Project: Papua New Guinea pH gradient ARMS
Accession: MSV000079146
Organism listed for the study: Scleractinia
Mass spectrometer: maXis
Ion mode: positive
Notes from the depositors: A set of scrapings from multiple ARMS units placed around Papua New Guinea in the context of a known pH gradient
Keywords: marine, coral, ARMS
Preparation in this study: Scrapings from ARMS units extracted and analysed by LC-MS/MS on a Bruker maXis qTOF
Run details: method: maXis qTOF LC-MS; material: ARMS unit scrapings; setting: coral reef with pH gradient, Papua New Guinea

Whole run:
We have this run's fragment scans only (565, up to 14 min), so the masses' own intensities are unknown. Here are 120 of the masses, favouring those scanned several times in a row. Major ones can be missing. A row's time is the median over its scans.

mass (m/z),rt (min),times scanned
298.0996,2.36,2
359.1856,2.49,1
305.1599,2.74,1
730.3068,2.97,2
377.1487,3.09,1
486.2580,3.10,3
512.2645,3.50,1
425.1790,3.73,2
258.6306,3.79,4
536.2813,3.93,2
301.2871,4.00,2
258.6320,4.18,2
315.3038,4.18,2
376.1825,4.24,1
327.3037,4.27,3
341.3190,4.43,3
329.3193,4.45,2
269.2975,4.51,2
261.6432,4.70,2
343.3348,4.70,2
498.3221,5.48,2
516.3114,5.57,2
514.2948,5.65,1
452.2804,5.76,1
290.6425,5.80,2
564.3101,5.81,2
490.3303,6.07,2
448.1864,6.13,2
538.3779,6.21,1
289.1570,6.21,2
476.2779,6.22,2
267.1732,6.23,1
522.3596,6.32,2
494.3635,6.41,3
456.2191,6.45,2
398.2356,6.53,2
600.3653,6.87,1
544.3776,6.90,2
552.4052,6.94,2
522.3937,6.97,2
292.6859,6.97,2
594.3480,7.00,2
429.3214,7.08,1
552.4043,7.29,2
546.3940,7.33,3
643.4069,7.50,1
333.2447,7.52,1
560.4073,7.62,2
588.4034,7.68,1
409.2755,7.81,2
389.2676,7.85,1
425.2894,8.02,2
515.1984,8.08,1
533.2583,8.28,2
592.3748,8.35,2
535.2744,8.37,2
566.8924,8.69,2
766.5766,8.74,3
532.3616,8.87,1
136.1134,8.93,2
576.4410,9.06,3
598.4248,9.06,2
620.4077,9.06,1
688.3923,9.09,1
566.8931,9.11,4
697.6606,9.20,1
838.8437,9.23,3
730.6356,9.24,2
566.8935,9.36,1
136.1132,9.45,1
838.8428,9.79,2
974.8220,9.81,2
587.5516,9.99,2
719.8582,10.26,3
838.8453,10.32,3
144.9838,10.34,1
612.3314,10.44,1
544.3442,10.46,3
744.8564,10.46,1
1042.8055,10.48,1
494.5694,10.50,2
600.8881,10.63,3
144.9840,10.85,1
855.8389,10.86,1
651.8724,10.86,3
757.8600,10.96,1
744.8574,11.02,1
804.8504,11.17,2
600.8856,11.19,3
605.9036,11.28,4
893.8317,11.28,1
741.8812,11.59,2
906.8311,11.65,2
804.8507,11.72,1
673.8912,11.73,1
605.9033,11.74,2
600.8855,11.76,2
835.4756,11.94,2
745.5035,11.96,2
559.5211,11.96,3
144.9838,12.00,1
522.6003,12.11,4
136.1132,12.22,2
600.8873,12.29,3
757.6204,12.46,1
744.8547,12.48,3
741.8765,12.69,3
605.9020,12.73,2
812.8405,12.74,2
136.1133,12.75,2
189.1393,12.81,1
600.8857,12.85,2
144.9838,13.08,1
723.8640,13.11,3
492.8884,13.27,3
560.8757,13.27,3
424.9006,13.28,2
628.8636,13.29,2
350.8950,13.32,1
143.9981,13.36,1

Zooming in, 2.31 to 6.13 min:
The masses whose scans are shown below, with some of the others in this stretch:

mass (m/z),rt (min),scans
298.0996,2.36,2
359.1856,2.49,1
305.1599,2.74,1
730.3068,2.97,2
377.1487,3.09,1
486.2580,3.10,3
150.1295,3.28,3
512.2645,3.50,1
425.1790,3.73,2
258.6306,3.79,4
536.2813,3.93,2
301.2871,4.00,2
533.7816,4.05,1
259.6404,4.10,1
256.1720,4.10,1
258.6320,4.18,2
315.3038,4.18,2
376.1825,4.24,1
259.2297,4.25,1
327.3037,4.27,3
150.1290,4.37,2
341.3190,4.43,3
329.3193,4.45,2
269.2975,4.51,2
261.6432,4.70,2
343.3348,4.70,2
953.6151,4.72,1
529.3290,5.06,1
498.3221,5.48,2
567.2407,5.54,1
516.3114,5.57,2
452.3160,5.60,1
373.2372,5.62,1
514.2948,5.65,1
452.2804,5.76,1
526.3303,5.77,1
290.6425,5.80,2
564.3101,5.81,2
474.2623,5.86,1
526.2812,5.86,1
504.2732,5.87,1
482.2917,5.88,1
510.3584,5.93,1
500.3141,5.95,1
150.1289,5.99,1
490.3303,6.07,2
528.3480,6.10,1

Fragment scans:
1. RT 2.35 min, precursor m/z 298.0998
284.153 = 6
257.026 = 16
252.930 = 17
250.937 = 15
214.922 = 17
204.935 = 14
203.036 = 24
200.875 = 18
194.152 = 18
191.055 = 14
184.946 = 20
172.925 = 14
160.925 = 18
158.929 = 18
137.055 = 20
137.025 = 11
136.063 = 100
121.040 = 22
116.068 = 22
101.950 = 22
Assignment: Ion formula probably C11H16N5O3S+. A better scan would help confirm this.
Peaks: m/z 121.040 C6H5N2O+; m/z 191.055 C8H7N4O2+
Ranked candidates for C11H15N5O3S [M+H]+: 5'-methylthioadenosine, CSCC1OC(n2cnc3c(N)ncnc32)C(O)C1O 0.21; other 0.79

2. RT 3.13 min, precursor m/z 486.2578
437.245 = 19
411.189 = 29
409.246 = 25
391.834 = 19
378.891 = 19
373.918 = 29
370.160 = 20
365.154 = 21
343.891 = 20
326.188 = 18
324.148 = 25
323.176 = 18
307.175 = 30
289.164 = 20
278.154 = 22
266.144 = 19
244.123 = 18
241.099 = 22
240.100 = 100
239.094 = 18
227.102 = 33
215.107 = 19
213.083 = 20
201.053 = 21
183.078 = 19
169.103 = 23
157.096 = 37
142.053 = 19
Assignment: Ion formula probably C21H36N5O8+. This spectrum alone may not be enough to confirm it.
Peaks: m/z 157.096 C7H13N2O2+; m/z 169.103 C13H13+; m/z 201.053 C12H9O3+; m/z 213.083 C4H13N4O6+; m/z 215.107 C14H15O2+; m/z 227.102 C10H15N2O4+; m/z 239.094 C13H11N4O+; m/z 244.123 C5H18N5O6+; m/z 266.144 C8H20N5O5+; m/z 278.154 C19H20NO+; m/z 323.176 C20H23N2O2+; m/z 324.148 C10H22N5O7+; m/z 370.160 C16H24N3O7+; m/z 409.246 C20H33N4O5+

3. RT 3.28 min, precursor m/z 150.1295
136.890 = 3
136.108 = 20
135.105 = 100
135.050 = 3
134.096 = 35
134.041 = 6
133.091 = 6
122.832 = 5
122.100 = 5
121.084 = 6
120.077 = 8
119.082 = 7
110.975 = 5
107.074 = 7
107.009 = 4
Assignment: Composition C10H16N+; not identified further. Likely class: Pyridines and derivatives. A better scan would help confirm this.
Peaks: m/z 134.096 C9H12N+

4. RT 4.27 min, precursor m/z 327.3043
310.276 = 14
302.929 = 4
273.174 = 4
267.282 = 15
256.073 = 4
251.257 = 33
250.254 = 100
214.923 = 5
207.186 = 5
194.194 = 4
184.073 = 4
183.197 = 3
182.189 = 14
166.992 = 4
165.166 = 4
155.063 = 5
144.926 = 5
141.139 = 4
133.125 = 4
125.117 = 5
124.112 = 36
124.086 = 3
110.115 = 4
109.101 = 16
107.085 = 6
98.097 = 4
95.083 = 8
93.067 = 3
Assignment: Ion formula probably C19H39N2O2+. A better scan would help confirm this.
Peaks: m/z 98.097 C6H12N+; m/z 107.085 C8H11+; m/z 109.101 C8H13+; m/z 124.112 C8H14N+; m/z 141.139 C8H17N2+; m/z 182.189 C12H24N+; m/z 250.254 C17H32N+; m/z 310.276 C19H36NO2+

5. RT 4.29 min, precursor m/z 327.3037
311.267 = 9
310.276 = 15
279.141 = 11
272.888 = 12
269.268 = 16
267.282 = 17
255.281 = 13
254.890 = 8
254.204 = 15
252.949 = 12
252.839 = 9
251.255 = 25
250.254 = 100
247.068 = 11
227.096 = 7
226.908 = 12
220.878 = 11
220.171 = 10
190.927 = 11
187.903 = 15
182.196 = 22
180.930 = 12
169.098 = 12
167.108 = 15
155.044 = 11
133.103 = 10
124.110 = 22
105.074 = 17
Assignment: Ion formula probably C19H39N2O2+. A better scan would help confirm this.
Peaks: m/z 124.110 C8H14N+; m/z 133.103 C10H13+; m/z 167.108 C10H15O2+; m/z 250.254 C17H32N+; m/z 255.281 C16H35N2+; m/z 267.282 C17H35N2+; m/z 310.276 C19H36NO2+; m/z 311.267 C18H35N2O2+

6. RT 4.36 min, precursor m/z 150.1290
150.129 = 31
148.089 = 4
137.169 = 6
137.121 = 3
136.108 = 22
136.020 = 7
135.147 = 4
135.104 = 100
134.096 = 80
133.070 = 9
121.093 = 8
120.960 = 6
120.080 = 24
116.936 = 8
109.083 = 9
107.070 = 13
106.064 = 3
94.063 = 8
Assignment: Ion formula probably C10H16N+. A better scan would help confirm this.
Peaks: m/z 120.080 C8H10N+; m/z 134.096 C9H12N+

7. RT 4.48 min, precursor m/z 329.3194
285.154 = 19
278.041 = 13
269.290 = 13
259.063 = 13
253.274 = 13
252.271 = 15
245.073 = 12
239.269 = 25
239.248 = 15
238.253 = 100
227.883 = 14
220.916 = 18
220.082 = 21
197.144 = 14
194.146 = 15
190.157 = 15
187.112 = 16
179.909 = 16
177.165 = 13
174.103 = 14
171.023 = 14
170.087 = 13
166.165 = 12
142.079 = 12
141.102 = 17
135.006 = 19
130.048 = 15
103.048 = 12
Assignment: Ion formula probably C19H41N2O2+. A better scan would help confirm this. Much of the strong signal is not assigned to this ion.

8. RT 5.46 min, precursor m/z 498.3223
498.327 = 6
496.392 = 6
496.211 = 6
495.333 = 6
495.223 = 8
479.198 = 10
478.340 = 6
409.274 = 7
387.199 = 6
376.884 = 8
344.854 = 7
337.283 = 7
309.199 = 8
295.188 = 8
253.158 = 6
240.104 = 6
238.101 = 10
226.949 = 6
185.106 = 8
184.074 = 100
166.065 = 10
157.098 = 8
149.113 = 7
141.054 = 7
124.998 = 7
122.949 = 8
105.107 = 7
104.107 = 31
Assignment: Ion formula probably C23H49NO8P+. A better scan would help confirm this.
Peaks: m/z 104.107 C5H14NO+; m/z 122.949 CO5P+; m/z 124.998 C2H6O4P+; m/z 141.054 C7H9O3+; m/z 166.065 C12H8N+; m/z 337.283 C18H42O3P+

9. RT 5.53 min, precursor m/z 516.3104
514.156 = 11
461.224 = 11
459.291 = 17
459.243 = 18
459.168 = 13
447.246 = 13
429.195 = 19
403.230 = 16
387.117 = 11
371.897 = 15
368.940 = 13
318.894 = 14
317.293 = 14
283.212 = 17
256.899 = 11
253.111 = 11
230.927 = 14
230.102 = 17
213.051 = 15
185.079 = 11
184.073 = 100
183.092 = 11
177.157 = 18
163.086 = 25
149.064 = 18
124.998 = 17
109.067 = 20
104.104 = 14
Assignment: Ion formula probably C26H47NO7P+. A better scan would help confirm this.

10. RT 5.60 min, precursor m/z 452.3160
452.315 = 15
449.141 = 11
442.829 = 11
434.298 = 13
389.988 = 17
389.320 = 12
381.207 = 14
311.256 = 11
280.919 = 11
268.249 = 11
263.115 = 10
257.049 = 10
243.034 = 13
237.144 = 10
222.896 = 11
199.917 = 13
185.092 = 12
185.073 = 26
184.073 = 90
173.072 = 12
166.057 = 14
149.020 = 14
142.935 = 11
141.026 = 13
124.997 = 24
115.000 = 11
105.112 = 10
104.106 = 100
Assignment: A weak lead: LPC O-14:1, C22H46NO6P, [M+H]+.

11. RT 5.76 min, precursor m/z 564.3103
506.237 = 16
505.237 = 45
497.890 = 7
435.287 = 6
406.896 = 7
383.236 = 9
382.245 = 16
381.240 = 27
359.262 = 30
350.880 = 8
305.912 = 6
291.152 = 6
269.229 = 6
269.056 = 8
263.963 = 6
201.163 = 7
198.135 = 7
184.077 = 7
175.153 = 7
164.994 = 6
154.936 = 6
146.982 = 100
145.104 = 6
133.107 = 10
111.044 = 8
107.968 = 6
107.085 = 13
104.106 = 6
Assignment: A weak lead: LPC 20:5, C28H48NO7P, [M+Na]+.
Peaks: m/z 104.106 C5H14NO+; m/z 107.085 C8H11+; m/z 111.044 C6H7O2+; m/z 146.982 C2H5NaO4P+; m/z 154.936 CO7P+; m/z 184.077 C12H10NO+; m/z 505.237 C25H39NaO7P+

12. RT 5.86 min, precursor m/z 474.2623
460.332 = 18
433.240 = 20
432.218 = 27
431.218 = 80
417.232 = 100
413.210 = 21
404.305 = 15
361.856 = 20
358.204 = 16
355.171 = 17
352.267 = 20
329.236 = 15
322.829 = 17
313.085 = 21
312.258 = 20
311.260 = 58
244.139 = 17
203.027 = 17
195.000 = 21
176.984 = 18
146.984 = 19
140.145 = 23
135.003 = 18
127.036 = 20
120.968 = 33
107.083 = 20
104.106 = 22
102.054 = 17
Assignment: A weak lead: LPE 16:1, C21H42NO7P, [M+Na]+. A better scan would help confirm this.
Peaks: m/z 102.054 C4H8NO2+; m/z 104.106 C5H14NO+; m/z 120.968 C2H2O4P+; m/z 127.036 C4H8NaO3+; m/z 146.984 C4H4O4P+; m/z 311.260 C19H35O3+; m/z 417.232 C19H39NaO6P+; m/z 431.218 C19H37NaO7P+

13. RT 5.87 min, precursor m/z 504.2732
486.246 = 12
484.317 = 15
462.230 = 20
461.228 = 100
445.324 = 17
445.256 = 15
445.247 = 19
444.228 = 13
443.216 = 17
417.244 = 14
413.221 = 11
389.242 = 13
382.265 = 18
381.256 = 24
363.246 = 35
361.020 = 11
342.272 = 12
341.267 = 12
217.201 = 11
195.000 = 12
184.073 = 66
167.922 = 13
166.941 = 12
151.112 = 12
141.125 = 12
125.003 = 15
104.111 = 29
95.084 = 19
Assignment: Ion formula probably C22H44NNaO8P+. A better scan would help confirm this.
Peaks: m/z 151.112 C10H15O+; m/z 363.246 C20H36NaO4+; m/z 443.216 C20H37NaO7P+; m/z 461.228 C20H39NaO8P+

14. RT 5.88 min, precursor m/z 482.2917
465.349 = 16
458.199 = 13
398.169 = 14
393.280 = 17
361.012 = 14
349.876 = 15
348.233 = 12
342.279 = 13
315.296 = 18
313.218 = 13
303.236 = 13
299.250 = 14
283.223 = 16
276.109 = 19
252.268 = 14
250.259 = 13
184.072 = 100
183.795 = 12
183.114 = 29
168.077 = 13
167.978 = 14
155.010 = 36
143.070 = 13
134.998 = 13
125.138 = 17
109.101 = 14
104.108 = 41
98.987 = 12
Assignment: Ion formula probably C22H45NO8P+. This ion alone may not settle the call.
Peaks: m/z 104.108 C5H14NO+; m/z 109.101 C8H13+; m/z 143.070 C7H11O3+; m/z 155.010 C3H8O5P+; m/z 168.077 C5H15NO3P+; m/z 183.114 C7H20O3P+; m/z 184.072 C5H15NO4P+; m/z 252.268 C17H34N+; m/z 283.223 C17H31O3+; m/z 313.218 C21H29O2+; m/z 348.233 C17H35NO4P+

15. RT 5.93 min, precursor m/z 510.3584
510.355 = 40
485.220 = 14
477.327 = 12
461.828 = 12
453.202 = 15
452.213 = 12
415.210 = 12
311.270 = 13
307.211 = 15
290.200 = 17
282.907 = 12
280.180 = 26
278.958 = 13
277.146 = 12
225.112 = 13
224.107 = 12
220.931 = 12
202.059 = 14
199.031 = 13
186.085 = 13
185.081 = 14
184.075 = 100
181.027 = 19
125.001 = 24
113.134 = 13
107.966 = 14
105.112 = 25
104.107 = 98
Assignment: Ion formula probably C25H53NO7P+.
Peaks: m/z 104.107 C5H14NO+; m/z 125.001 C2H6O4P+; m/z 184.075 C12H10NO+; m/z 225.112 C12H17O4+; m/z 311.270 C23H35+; m/z 510.355 C25H53NO7P+ precursor

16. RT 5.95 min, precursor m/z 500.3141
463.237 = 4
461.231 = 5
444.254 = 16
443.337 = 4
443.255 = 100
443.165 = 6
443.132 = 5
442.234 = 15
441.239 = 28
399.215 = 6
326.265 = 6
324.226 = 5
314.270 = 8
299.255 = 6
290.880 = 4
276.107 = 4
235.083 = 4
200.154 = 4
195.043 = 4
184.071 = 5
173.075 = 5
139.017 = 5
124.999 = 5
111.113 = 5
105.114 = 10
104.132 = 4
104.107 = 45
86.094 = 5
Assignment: Ion formula probably C24H48NNaO6P+. This ion alone may not settle the call.

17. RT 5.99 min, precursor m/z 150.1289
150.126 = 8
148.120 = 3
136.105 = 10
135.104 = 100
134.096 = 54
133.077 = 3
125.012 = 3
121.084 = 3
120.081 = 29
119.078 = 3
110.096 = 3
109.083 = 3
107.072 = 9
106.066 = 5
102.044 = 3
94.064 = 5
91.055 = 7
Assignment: Ion formula probably C10H16N+. A better scan would help confirm this.
Peaks: m/z 91.055 C7H7+; m/z 94.064 C6H8N+; m/z 106.066 C7H8N+; m/z 120.081 C8H10N+; m/z 134.096 C9H12N+

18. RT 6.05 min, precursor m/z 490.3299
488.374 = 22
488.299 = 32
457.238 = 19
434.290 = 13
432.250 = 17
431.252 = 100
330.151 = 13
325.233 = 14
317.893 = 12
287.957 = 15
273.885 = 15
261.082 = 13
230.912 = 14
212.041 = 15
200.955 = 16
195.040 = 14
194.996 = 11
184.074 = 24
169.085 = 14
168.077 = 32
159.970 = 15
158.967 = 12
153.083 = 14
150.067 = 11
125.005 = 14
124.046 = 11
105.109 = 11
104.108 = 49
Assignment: Ion formula probably C23H50NNaO6P+. A better scan would help confirm this.

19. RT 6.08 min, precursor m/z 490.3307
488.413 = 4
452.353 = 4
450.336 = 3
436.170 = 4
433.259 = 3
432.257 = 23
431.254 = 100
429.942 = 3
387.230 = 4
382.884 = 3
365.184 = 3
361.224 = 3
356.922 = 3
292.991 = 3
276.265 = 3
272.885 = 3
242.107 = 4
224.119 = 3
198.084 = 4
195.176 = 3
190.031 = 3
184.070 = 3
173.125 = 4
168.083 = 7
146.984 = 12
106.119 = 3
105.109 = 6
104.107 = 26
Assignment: A weak lead: LPC O-15:0, C23H50NO6P, [M+Na]+. A better scan would help confirm this.
Peaks: m/z 104.107 C5H14NO+; m/z 146.984 C4H4O4P+; m/z 431.254 C20H41NaO6P+

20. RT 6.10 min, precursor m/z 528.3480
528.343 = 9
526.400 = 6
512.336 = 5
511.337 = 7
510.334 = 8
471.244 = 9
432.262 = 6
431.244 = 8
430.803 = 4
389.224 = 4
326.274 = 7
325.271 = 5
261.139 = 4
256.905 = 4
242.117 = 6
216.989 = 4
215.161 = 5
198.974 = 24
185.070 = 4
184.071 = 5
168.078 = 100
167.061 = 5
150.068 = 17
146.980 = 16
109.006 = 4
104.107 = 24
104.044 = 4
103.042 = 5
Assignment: Ion formula probably C28H51NO6P+.
Peaks: m/z 104.107 C5H14NO+; m/z 109.006 C2H6O3P+; m/z 168.078 C5H15NO3P+; m/z 184.071 C5H15NO4P+; m/z 215.161 C12H23O3+; m/z 216.989 C7H6O6P+; m/z 325.271 C20H37O3+; m/z 510.334 C28H49NO5P+; m/z 528.343 C28H51NO6P+ precursor

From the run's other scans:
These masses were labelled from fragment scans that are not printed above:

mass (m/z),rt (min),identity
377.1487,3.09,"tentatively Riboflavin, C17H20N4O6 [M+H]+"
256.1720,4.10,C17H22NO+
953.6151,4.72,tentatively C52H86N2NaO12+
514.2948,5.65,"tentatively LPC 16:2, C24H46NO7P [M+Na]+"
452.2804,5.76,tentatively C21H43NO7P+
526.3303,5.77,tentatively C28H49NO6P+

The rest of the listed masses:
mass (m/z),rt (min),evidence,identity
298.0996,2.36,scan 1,tentatively C11H16N5O3S+
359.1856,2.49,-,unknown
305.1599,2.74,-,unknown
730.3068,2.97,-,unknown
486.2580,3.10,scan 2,tentatively C21H36N5O8+
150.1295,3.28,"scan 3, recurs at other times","probably C10H16N+ (perhaps background, or a peak's tail)"
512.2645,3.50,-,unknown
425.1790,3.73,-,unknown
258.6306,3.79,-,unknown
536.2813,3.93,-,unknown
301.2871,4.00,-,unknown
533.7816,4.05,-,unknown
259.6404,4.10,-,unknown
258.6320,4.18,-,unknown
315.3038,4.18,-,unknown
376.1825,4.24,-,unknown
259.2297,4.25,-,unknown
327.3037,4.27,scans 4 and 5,tentatively C19H39N2O2+
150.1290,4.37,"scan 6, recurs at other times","tentatively C10H16N+ (perhaps background, or a peak's tail)"
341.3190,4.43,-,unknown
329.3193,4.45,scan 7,tentatively C19H41N2O2+ (the spectrum may be mixed)
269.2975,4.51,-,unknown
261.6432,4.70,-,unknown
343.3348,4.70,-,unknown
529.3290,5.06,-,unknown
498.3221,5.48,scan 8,tentatively C23H49NO8P+
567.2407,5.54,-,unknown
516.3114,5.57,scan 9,tentatively C26H47NO7P+
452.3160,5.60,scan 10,"tentatively LPC O-14:1, C22H46NO6P [M+H]+"
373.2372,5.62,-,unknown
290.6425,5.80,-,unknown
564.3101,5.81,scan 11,"tentatively LPC 20:5, C28H48NO7P [M+Na]+"
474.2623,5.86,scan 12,"tentatively LPE 16:1, C21H42NO7P [M+Na]+"
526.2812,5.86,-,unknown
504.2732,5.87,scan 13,tentatively C22H44NNaO8P+
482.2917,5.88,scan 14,tentatively C22H45NO8P+
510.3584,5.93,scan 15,tentatively C25H53NO7P+
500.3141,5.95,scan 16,tentatively C24H48NNaO6P+
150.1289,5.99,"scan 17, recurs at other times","tentatively C10H16N+ (perhaps background, or a peak's tail)"
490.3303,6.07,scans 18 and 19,"tentatively LPC O-15:0, C23H50NO6P [M+Na]+"
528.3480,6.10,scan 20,tentatively C28H51NO6P+